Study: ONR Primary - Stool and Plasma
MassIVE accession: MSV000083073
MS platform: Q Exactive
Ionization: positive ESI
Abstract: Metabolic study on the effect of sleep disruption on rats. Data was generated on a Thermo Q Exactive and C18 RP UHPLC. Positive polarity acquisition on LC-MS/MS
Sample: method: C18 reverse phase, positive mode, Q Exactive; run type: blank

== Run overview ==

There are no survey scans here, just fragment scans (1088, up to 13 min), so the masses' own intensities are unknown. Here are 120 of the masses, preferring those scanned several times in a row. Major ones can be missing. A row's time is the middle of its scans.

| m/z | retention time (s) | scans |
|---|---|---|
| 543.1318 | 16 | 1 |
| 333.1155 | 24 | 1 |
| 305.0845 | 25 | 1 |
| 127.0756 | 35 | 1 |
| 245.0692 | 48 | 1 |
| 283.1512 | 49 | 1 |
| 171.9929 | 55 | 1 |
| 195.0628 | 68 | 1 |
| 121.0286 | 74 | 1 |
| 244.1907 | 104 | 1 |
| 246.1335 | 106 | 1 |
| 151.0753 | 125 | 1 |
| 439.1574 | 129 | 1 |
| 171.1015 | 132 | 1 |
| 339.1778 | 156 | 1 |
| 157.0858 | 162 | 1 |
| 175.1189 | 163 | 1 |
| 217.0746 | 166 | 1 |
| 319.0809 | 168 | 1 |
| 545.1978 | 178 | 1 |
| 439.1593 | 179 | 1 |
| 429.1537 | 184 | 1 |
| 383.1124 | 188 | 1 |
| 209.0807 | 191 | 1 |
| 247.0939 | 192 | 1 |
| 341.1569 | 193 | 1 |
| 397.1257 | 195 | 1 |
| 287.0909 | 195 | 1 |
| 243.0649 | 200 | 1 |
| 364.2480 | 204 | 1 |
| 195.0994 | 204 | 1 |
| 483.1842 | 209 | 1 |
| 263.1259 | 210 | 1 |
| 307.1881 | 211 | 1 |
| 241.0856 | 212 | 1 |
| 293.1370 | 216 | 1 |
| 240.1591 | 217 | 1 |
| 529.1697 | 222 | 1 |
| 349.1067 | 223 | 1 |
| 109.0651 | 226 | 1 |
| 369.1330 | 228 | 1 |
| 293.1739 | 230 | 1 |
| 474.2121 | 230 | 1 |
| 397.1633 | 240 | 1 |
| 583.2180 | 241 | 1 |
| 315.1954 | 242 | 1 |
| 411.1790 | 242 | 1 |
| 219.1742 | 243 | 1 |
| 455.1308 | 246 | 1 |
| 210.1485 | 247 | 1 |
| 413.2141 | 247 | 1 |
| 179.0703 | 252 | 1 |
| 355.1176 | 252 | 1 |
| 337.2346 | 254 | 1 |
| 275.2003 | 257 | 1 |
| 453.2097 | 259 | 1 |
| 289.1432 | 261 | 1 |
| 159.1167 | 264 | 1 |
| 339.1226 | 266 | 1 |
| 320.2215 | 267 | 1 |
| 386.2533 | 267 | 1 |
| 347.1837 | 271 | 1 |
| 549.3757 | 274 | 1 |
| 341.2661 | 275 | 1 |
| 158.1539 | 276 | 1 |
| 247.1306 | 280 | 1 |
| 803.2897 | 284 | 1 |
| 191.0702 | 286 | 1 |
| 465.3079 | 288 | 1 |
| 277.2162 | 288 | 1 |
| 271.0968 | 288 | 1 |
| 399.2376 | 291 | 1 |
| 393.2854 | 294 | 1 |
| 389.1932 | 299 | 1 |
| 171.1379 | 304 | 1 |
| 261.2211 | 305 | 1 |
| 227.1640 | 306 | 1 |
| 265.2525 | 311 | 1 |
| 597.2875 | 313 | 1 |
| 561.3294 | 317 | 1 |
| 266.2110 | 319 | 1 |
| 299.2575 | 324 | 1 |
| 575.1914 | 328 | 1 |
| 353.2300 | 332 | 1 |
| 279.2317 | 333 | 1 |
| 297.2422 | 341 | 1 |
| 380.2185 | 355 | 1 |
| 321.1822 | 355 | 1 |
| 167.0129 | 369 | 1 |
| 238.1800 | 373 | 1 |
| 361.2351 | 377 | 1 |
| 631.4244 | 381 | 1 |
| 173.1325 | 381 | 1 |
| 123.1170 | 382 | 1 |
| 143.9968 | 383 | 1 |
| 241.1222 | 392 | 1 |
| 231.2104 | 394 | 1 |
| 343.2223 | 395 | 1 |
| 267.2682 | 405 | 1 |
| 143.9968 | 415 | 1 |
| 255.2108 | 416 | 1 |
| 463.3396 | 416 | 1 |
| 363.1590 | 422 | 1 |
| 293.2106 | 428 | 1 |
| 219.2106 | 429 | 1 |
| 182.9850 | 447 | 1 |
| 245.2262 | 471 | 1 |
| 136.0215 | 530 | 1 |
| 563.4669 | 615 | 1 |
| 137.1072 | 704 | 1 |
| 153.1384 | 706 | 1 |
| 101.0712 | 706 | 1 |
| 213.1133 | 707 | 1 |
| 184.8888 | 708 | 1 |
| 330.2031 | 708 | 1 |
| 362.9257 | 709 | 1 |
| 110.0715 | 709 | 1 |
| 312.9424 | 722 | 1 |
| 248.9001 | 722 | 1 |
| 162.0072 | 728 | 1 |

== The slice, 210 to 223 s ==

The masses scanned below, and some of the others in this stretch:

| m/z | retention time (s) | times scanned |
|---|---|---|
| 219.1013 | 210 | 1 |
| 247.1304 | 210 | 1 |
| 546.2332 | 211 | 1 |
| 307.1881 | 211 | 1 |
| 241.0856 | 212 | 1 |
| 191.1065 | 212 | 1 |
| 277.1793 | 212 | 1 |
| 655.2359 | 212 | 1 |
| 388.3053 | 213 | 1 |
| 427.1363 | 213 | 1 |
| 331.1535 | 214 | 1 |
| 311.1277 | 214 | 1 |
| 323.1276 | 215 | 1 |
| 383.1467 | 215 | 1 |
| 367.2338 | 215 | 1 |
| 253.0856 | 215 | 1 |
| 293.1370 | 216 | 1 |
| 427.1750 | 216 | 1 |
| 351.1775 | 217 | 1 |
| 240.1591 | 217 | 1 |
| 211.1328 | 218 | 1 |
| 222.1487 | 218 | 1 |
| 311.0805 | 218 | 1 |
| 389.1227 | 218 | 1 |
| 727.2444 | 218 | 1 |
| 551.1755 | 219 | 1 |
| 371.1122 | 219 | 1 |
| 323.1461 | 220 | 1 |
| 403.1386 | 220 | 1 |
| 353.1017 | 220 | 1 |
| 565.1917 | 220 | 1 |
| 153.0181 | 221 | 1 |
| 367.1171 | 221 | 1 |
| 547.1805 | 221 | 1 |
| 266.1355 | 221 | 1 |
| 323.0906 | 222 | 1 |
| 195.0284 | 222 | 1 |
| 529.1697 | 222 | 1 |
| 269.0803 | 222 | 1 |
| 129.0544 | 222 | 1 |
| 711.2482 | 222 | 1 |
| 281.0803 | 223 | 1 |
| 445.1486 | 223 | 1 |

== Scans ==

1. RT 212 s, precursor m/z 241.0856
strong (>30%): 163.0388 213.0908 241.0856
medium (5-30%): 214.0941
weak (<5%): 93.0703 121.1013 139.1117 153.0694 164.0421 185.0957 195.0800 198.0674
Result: Composition C15H13O3+; not identified further.
Annotated peaks: 163.0388: C9H7O3+ (loss of C6H6) | 213.0908: C14H13O2+ (loss of CO) | 241.0856: precursor

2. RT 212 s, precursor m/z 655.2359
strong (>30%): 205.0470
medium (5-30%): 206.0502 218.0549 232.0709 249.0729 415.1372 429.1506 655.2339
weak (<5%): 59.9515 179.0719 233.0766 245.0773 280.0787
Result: Likely formula C32H40O13 ([M+Na]+, ion C32H40NaO13+).
Annotated peaks: 205.0470: C9H10NaO4+ | 218.0549: C10H11NaO4+• | 232.0709: C11H13NaO4+• | 249.0729: C11H14NaO5+ | 415.1372: C20H24NaO8+ | 655.2339: precursor
Candidates for C32H40O13 [M+Na]+, with the chance of each: 8% COc1cc(C(O)C(CO)Oc2c(OC)cc(C(O)C(CO)Oc3c(OC)cc(C=CCO)cc3OC)cc2OC)ccc1O (in silico) | 3% COc1cc(C(O)C(CO)Oc2c(OC)cc(C=CCO)cc2OC)ccc1OC(CO)C(O)c1cc(OC)c(O)c(OC)c1 (in silico) | 89% other

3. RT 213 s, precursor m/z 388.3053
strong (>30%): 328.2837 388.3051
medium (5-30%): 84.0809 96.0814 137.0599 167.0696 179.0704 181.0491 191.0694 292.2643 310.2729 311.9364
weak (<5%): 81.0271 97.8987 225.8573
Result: Mass differences fit C2H4O2 to 328.2837. Low-mass fragments fit 137.0599 C8H9O2+, 96.0814 C6H10N+, 84.0809 C5H10N+. Formula: undetermined. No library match.

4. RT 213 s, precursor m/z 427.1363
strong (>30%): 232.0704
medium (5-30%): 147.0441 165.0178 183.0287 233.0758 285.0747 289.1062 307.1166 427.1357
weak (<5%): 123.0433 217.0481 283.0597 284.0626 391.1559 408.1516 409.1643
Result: Best ion formula, uncertain: C21H24NaO8+.
Annotated peaks: 147.0441: C9H7O2+ | 165.0178: C8H5O4+ | 183.0287: C8H7O5+ | 217.0481: C10H10NaO4+ | 232.0704: C11H13NaO4+• | 285.0747: C14H14NaO5+ | 307.1166: C14H20NaO6+ | 427.1357: precursor
Candidates for C21H24O8 [M+Na]+, with the chance of each: 13% Nitidanin, COc1cc(C2Oc3cc(C=CCO)cc(OC)c3OC2CO)cc(OC)c1O | 87% other

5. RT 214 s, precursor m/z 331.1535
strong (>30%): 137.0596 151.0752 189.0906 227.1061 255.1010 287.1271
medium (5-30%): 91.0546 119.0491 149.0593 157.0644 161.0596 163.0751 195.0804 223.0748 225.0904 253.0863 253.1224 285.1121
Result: Likely formula C19H22O5 ([M+H]+, ion C19H23O5+).
Annotated peaks: 91.0546: C7H7+ | 119.0491: C8H7O+ | 137.0596: C8H9O2+ | 149.0593: C9H9O2+ | 151.0752: C9H11O2+ | 157.0644: C11H9O+ | 161.0596: C10H9O2+ | 163.0751: C10H11O2+ | 189.0906: C12H13O2+ | 195.0804: C14H11O+ | 225.0904: C15H13O2+ | 227.1061: C15H15O2+ | 253.0863: C16H13O3+ | 253.1224: C17H17O2+ (loss of C2H6O3) | 255.1010: C16H15O3+ (loss of C3H8O2) | 285.1121: C17H17O4+ (loss of C2H6O)

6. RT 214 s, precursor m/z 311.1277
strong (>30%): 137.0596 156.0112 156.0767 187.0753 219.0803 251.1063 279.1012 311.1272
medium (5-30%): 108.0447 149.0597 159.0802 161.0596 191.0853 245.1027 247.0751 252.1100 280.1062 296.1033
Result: Composition C19H19O4+; not identified further. A better scan would help confirm this.
Annotated peaks: 137.0596: C8H9O2+ | 149.0597: C9H9O2+ | 159.0802: C11H11O+ | 161.0596: C10H9O2+ | 187.0753: C12H11O2+ | 191.0853: C15H11+ | 219.0803: C16H11O+ (loss of C3H8O3) | 247.0751: C17H11O2+ | 251.1063: C17H15O2+ (loss of C2H4O2) | 279.1012: C18H15O3+ (loss of CH4O) | 311.1272: precursor

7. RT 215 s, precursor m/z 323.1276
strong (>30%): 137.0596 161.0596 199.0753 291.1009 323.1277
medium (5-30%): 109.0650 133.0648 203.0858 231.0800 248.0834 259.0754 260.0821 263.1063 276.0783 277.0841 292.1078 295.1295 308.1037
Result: Composition C20H19O4+; not identified further.
Annotated peaks: 109.0650: C7H9O+ | 133.0648: C9H9O+ | 137.0596: C8H9O2+ | 161.0596: C10H9O2+ | 199.0753: C13H11O2+ | 203.0858: C16H11+ | 231.0800: C17H11O+ (loss of C3H8O3) | 259.0754: C18H11O2+ | 263.1063: C18H15O2+ (loss of C2H4O2) | 276.0783: C18H12O3+• | 323.1277: precursor

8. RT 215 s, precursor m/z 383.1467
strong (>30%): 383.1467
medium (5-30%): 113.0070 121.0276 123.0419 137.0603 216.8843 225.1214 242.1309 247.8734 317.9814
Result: Best ion formula, uncertain: C20H24NaO6+.
Annotated peaks: 121.0276: C7H5O2+ | 123.0419: C5H8NaO2+ | 137.0603: C8H9O2+ | 242.1309: C16H18O2+• | 383.1467: precursor
Candidates for C20H24O6 [M+Na]+, with the chance of each: 10% Muricarpone A, COC(CCc1ccc(O)c(O)c1)CC(=O)CCc1ccc(O)c(O)c1 | 90% other

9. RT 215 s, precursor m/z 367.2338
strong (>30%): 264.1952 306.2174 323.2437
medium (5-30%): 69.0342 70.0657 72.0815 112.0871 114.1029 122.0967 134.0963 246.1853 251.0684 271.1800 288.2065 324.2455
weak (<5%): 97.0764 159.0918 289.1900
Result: Likely formula C18H30N4O4 ([M+H]+, ion C18H31N4O4+).
Annotated peaks: 69.0342: C4H5O+ | 70.0657: C4H8N+ | 72.0815: C4H10N+ | 97.0764: C5H9N2+ | 112.0871: C5H10N3+ | 114.1029: C5H12N3+ | 122.0967: C8H12N+ | 134.0963: C9H12N+ | 159.0918: C10H11N2+ | 246.1853: C16H24NO+ | 264.1952: C14H24N4O+• | 271.1800: C17H23N2O+ | 306.2174: C17H28N3O2+ (loss of CH3NO2) | 323.2437: C17H31N4O2+ (loss of CO2)

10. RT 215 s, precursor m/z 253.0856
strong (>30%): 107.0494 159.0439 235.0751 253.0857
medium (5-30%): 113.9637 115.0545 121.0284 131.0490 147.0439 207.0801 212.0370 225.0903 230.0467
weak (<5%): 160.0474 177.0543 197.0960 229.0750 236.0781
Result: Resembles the [M+H-H2O]+ spectrum of 3-[2-(phenylmethoxy)phenyl]prop-2-enoic acid (O=C(O)C=Cc1ccccc1OCc1ccccc1, m/z 237.0910); the precursor differs by +O. Ion formula C16H13O3+. The scaffold is a hypothesis.
Annotated peaks: 107.0494: C7H7O+ | 115.0545: C9H7+ | 131.0490: C9H7O+ | 147.0439: C9H7O2+ | 159.0439: C10H7O2+ (loss of C6H6O) | 197.0960: C14H13O+ (loss of C2O2) | 207.0801: C15H11O+ (loss of CH2O2) | 235.0751: C16H11O2+ (loss of H2O) | 253.0857: precursor

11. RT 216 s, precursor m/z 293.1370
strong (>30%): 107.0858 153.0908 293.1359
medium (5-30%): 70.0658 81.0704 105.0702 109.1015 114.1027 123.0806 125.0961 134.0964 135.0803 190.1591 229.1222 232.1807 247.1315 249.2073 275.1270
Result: Low-mass fragments fit 135.0803 C9H11O+, 134.0964 C9H12N+, 125.0961 C8H13O+, 123.0806 C8H11O+, 114.1027 C5H12N3+, 109.1015 C8H13+, 107.0858 C8H11+, 105.0702 C8H9+, 81.0704 C6H9+. Formula: undetermined. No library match.

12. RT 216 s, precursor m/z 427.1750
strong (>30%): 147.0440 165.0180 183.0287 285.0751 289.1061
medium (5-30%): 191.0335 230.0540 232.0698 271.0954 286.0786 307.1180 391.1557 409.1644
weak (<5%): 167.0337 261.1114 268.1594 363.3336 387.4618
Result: Likely formula C24H26O7 ([M+H]+, ion C24H27O7+).
Annotated peaks: 147.0440: C9H7O2+ | 165.0180: C8H5O4+ | 183.0287: C8H7O5+ | 191.0335: C10H7O4+ | 307.1180: C16H19O6+ | 391.1557: C24H23O5+ (loss of 2 H2O) | 409.1644: C24H25O6+ (loss of H2O)

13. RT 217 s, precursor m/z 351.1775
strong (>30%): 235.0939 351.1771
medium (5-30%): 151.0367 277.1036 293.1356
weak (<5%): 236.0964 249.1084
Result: Tentative formulas, best first: C17H28NaO6+, score 0.16. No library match.

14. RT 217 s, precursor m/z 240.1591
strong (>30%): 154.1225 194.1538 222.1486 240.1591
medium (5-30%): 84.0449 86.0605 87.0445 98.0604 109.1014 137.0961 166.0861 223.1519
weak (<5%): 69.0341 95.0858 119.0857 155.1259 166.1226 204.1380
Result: Likely formula C13H21NO3 ([M+H]+, ion C13H22NO3+).
Annotated peaks: 69.0341: C4H5O+ | 84.0449: C4H6NO+ | 86.0605: C4H8NO+ | 87.0445: C4H7O2+ | 98.0604: C5H8NO+ | 109.1014: C8H13+ | 137.0961: C9H13O+ | 154.1225: C9H16NO+ (loss of C4H6O2) | 166.0861: C9H12NO2+ (loss of C4H10O) | 194.1538: C12H20NO+ (loss of CH2O2) | 222.1486: C13H20NO2+ (loss of H2O) | 240.1591: precursor

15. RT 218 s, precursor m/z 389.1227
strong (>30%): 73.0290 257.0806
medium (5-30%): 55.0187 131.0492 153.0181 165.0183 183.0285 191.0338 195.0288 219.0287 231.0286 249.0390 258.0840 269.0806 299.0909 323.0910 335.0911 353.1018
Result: Likely formula C20H20O8 ([M+H]+, ion C20H21O8+).
Annotated peaks: 55.0187: C3H3O+ | 73.0290: C3H5O2+ | 131.0492: C9H7O+ | 153.0181: C7H5O4+ | 165.0183: C8H5O4+ | 183.0285: C8H7O5+ | 191.0338: C10H7O4+ | 195.0288: C9H7O5+ | 219.0287: C11H7O5+ | 231.0286: C12H7O5+ | 249.0390: C12H9O6+ | 257.0806: C15H13O4+ | 269.0806: C16H13O4+ | 299.0909: C17H15O5+ (loss of C3H6O3) | 323.0910: C19H15O5+ | 335.0911: C20H15O5+ (loss of 3 H2O) | 353.1018: C20H17O6+ (loss of 2 H2O)

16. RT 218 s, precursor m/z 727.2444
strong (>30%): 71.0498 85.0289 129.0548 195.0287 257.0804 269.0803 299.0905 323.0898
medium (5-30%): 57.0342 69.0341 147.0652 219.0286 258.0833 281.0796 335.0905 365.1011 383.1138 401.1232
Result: Likely formula C33H42O18 ([M+H]+, ion C33H43O18+). Class: Flavonoids.
Annotated peaks: 57.0342: C3H5O+ | 69.0341: C4H5O+ | 71.0498: C4H7O+ | 85.0289: C4H5O2+ | 129.0548: C6H9O3+ | 147.0652: C6H11O4+ | 195.0287: C9H7O5+ | 219.0286: C11H7O5+ | 257.0804: C15H13O4+ | 269.0803: C16H13O4+ | 383.1138: C21H19O7+ | 401.1232: C21H21O8+
Candidates for C33H42O18 [M+H]+, with the chance of each: 10% CC1OC(OC2C(Oc3cc4c(c(O)c3C3OC(CO)C(O)C(O)C3O)C(=O)CC(c3ccccc3)O4)OC(CO)C(O)C2O)C(O)C(O)C1O (in silico) | 4% CC1OC(OC2C(O)C(CO)OC(Oc3cc(O)c4c(c3)OC(c3ccccc3)CC4=O)C2OC2OC(CO)C(O)C(O)C2O)C(O)C(O)C1O | 86% other

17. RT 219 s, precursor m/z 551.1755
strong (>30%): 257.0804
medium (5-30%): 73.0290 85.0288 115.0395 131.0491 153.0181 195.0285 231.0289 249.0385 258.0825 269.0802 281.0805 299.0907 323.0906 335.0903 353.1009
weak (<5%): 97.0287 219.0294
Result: Likely formula C26H30O13 ([M+H]+, ion C26H31O13+). Class: Flavonoids.
Annotated peaks: 73.0290: C3H5O2+ | 85.0288: C4H5O2+ | 97.0287: C5H5O2+ | 115.0395: C5H7O3+ | 131.0491: C9H7O+ | 153.0181: C7H5O4+ | 195.0285: C9H7O5+ | 219.0294: C11H7O5+ | 231.0289: C12H7O5+ | 257.0804: C15H13O4+ | 269.0802: C16H13O4+ | 281.0805: C17H13O4+
Candidates for C26H30O13 [M+H]+, with the chance of each: 13% O=C1CC(c2ccccc2)Oc2cc(OC3OC(COC4OCC(O)C(O)C4O)C(O)C(O)C3O)cc(O)c21 (in silico) | 6% O=C1CC(c2ccccc2)Oc2cc(OC3OC(CO)C(O)C(O)C3OC3OCC(O)C(O)C3O)cc(O)c21 | 81% other

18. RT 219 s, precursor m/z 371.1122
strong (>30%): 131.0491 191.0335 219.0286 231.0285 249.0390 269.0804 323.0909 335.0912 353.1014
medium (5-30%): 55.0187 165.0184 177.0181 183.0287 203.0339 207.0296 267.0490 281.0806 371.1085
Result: Appears at about the same time as scan 15, and together they fit one molecule, C20H20O8, as [M+H]+ there and [M+H-H2O]+ here. So this ion is probably C20H19O7+.
Annotated peaks: 55.0187: C3H3O+ | 131.0491: C9H7O+ | 165.0184: C8H5O4+ | 177.0181: C9H5O4+ | 183.0287: C8H7O5+ | 191.0335: C10H7O4+ | 203.0339: C11H7O4+ | 207.0296: C10H7O5+ | 219.0286: C11H7O5+ | 231.0285: C12H7O5+ | 249.0390: C12H9O6+ | 269.0804: C16H13O4+ | 281.0806: C17H13O4+ (loss of C3H6O3) | 323.0909: C19H15O5+ (loss of CH4O2) | 335.0912: C20H15O5+ (loss of 2 H2O) | 353.1014: C20H17O6+ (loss of H2O)

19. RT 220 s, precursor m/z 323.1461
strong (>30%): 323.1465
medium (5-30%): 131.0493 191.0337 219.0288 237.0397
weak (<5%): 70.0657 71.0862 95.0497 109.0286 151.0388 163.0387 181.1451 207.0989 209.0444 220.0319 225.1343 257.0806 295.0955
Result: Low-mass fragments fit 109.0286 C6H5O2+, 95.0497 C6H7O+, 70.0657 C4H8N+. Formula: undetermined. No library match.

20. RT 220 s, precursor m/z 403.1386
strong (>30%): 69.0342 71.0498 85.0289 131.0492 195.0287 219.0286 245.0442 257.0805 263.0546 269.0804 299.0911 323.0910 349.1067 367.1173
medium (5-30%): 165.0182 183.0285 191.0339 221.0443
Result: Likely formula C21H22O8 ([M+H]+, ion C21H23O8+).
Annotated peaks: 69.0342: C4H5O+ | 71.0498: C4H7O+ | 85.0289: C4H5O2+ | 131.0492: C9H7O+ | 165.0182: C8H5O4+ | 183.0285: C8H7O5+ | 191.0339: C10H7O4+ | 195.0287: C9H7O5+ | 219.0286: C11H7O5+ | 221.0443: C11H9O5+ | 245.0442: C13H9O5+ | 257.0805: C15H13O4+ | 263.0546: C13H11O6+ | 269.0804: C16H13O4+ | 299.0911: C17H15O5+ | 323.0910: C19H15O5+ | 349.1067: C21H17O5+ (loss of 3 H2O) | 367.1173: C21H19O6+ (loss of 2 H2O)

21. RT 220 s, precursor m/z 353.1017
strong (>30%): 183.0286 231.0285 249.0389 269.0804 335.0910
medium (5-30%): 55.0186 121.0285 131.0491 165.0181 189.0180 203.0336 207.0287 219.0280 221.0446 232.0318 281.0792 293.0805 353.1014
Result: Comes out with scan 15, and the two masses fit one molecule, C20H20O8, as [M+H]+ there and [M+H-2H2O]+ here. That would make the ion C20H17O6+.
Annotated peaks: 55.0186: C3H3O+ | 121.0285: C7H5O2+ | 131.0491: C9H7O+ | 165.0181: C8H5O4+ | 183.0286: C8H7O5+ | 203.0336: C11H7O4+ | 207.0287: C10H7O5+ | 221.0446: C11H9O5+ | 231.0285: C12H7O5+ | 249.0389: C12H9O6+ | 269.0804: C16H13O4+ (loss of C4H4O2) | 293.0805: C18H13O4+ (loss of C2H4O2) | 335.0910: C20H15O5+ (loss of H2O) | 353.1014: precursor

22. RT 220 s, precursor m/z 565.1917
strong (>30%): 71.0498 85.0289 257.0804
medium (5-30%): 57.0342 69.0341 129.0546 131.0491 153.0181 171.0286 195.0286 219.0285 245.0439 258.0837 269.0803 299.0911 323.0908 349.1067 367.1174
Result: [M+H]+ of C27H32O13; a weak lead is CC1OC(OCC2OC(Oc3cc(O)c4c(c3)OC(c3ccccc3)CC4=O)C(O)C(O)C2O)C(O)C(O)C1O or something close to it. Class: Flavonoids.
Annotated peaks: 57.0342: C3H5O+ | 69.0341: C4H5O+ | 71.0498: C4H7O+ | 85.0289: C4H5O2+ | 129.0546: C6H9O3+ | 131.0491: C9H7O+ | 153.0181: C7H5O4+ | 171.0286: C7H7O5+ | 195.0286: C9H7O5+ | 219.0285: C11H7O5+ | 245.0439: C13H9O5+ | 257.0804: C15H13O4+ | 269.0803: C16H13O4+ | 299.0911: C17H15O5+ | 323.0908: C19H15O5+ | 367.1174: C21H19O6+
Candidates for C27H32O13 [M+H]+, with the chance of each: 33% CC1OC(OCC2OC(Oc3cc(O)c4c(c3)OC(c3ccccc3)CC4=O)C(O)C(O)C2O)C(O)C(O)C1O | 11% Pinocembrin 7-rhamnosylglucoside, CC1OC(OC2C(Oc3cc(O)c4c(c3)OC(c3ccccc3)CC4=O)OC(CO)C(O)C2O)C(O)C(O)C1O | 56% other

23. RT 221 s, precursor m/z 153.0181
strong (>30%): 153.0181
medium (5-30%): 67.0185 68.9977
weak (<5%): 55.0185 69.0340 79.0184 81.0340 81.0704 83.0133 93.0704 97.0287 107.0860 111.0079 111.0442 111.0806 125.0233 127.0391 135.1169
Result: Composition C7H5O4+; not identified further.
Annotated peaks: 67.0185: C4H3O+ (loss of C3H2O3) | 68.9977: C3HO2+ (loss of C4H4O2) | 69.0340: C4H5O+ (loss of C3O3) | 81.0340: C5H5O+ (loss of C2O3) | 83.0133: C4H3O2+ (loss of C3H2O2) | 97.0287: C5H5O2+ (loss of C2O2) | 111.0079: C5H3O3+ (loss of C2H2O) | 125.0233: C6H5O3+ (loss of CO) | 153.0181: precursor
Candidates for C7H6O5 [M+H-H2O]+, with the chance of each: 18% Phloroglucinol carboxylic acid, O=C(O)c1c(O)cc(O)cc1O | 8% 4-hydroxy-2-methyl-6-oxopyran-3-carboxylic acid, Cc1oc(=O)cc(O)c1C(=O)O | 74% other

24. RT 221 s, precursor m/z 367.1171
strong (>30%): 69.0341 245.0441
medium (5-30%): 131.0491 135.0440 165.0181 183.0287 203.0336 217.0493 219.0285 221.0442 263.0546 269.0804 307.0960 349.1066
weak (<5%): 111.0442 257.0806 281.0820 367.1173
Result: Appears at about the same time as scan 20, and the two masses fit one molecule, C21H22O8, as [M+H]+ there and [M+H-2H2O]+ here. So this ion is probably C21H19O6+.
Annotated peaks: 69.0341: C4H5O+ | 131.0491: C9H7O+ | 135.0440: C8H7O2+ | 165.0181: C8H5O4+ | 183.0287: C8H7O5+ | 203.0336: C11H7O4+ | 217.0493: C12H9O4+ | 219.0285: C11H7O5+ | 221.0442: C11H9O5+ | 245.0441: C13H9O5+ | 263.0546: C13H11O6+ | 269.0804: C16H13O4+ (loss of C5H6O2) | 281.0820: C17H13O4+ (loss of C4H6O2) | 307.0960: C19H15O4+ (loss of C2H4O2) | 349.1066: C21H17O5+ (loss of H2O) | 367.1173: precursor

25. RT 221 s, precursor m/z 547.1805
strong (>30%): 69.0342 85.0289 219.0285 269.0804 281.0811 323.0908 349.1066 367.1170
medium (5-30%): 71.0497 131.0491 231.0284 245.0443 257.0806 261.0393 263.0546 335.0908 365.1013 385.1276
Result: Comes out with scan 22, and together they fit one molecule, C27H32O13, as [M+H]+ there and [M+H-H2O]+ here. [M+H-H2O]+ of C27H32O13; a weak lead is CC1OC(OCC2OC(Oc3cc(O)c4c(c3)OC(c3ccccc3)CC4=O)C(O)C(O)C2O)C(O)C(O)C1O or something close to it.
Annotated peaks: 69.0342: C4H5O+ | 71.0497: C4H7O+ | 85.0289: C4H5O2+ | 131.0491: C9H7O+ | 219.0285: C11H7O5+ | 231.0284: C12H7O5+ | 245.0443: C13H9O5+ | 257.0806: C15H13O4+ | 261.0393: C13H9O6+ | 263.0546: C13H11O6+ | 269.0804: C16H13O4+ | 281.0811: C17H13O4+ | 323.0908: C19H15O5+ | 349.1066: C21H17O5+ | 365.1013: C21H17O6+ | 367.1170: C21H19O6+ | 385.1276: C21H21O7+

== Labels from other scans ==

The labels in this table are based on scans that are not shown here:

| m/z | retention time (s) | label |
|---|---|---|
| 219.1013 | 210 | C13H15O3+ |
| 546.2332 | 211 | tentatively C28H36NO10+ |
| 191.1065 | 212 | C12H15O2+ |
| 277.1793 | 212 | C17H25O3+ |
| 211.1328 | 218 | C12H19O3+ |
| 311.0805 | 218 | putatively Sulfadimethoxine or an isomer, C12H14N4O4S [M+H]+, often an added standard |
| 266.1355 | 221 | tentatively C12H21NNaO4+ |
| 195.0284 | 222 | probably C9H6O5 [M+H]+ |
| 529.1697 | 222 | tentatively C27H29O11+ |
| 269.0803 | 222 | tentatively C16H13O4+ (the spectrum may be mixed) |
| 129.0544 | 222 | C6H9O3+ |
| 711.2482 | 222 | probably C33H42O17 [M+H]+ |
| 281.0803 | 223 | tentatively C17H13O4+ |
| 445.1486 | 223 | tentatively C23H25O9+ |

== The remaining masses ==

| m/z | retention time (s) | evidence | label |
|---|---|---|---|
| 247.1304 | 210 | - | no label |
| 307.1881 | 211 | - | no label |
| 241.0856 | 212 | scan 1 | C15H13O3+ |
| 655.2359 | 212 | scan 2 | probably C32H40O13 [M+Na]+ |
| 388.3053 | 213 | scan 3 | no label |
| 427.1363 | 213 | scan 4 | tentatively C21H24NaO8+ |
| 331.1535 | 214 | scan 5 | probably C19H22O5 [M+H]+ |
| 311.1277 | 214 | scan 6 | probably C19H19O4+ |
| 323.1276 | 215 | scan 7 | C20H19O4+ |
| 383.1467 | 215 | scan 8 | tentatively C20H24NaO6+ |
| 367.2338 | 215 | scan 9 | probably C18H30N4O4 [M+H]+ |
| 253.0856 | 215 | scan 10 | C16H13O3+ |
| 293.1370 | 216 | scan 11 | no label |
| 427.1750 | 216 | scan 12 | probably C24H26O7 [M+H]+ |
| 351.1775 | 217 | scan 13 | no label |
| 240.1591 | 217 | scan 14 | probably C13H21NO3 [M+H]+ |
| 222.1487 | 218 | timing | probably [M+H-H2O]+ of the molecule that gives 240.1591 (C13H21NO3) |
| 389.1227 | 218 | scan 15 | probably C20H20O8 [M+H]+ |
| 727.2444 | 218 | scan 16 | probably C33H42O18 [M+H]+ |
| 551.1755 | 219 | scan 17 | probably C26H30O13 [M+H]+ |
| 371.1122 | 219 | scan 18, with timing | probably [M+H-H2O]+ of the molecule that gives 389.1227 (C20H20O8) |
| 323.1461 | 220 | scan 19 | no label |
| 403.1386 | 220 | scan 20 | probably C21H22O8 [M+H]+ |
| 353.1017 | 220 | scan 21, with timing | probably [M+H-2H2O]+ of the molecule that gives 389.1227 (C20H20O8) |
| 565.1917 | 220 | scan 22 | tentatively CC1OC(OCC2OC(Oc3cc(O)c4c(c3)OC(c3ccccc3)CC4=O)C(O)C(O)C2O)C(O)C(O)C1O or an isomer, C27H32O13 [M+H]+ |
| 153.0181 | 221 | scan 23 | C7H5O4+ |
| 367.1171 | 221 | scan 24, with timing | probably [M+H-2H2O]+ of the molecule that gives 403.1386 (C21H22O8) |
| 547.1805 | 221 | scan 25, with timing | probably [M+H-H2O]+ of the molecule that gives 565.1917 (C27H32O13) |
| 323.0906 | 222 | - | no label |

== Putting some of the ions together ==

- At 217 s, 2 masses probably come from one molecule, C13H21NO3: 240.1591 [M+H]+ and 222.1487 [M+H-H2O]+.
- At 218 s, 3 masses probably come from one molecule, C20H20O8: 389.1227 [M+H]+, 371.1122 [M+H-H2O]+ and 353.1017 [M+H-2H2O]+.
- At 220 s, 2 masses probably come from one molecule, C21H22O8: 403.1386 [M+H]+ and 367.1171 [M+H-2H2O]+.
- At 220 s, 2 masses probably come from one molecule, tentatively CC1OC(OCC2OC(Oc3cc(O)c4c(c3)OC(c3ccccc3)CC4=O)C(O)C(O)C2O)C(O)C(O)C1O or an isomer (C27H32O13): 565.1917 [M+H]+ and 547.1805 [M+H-H2O]+.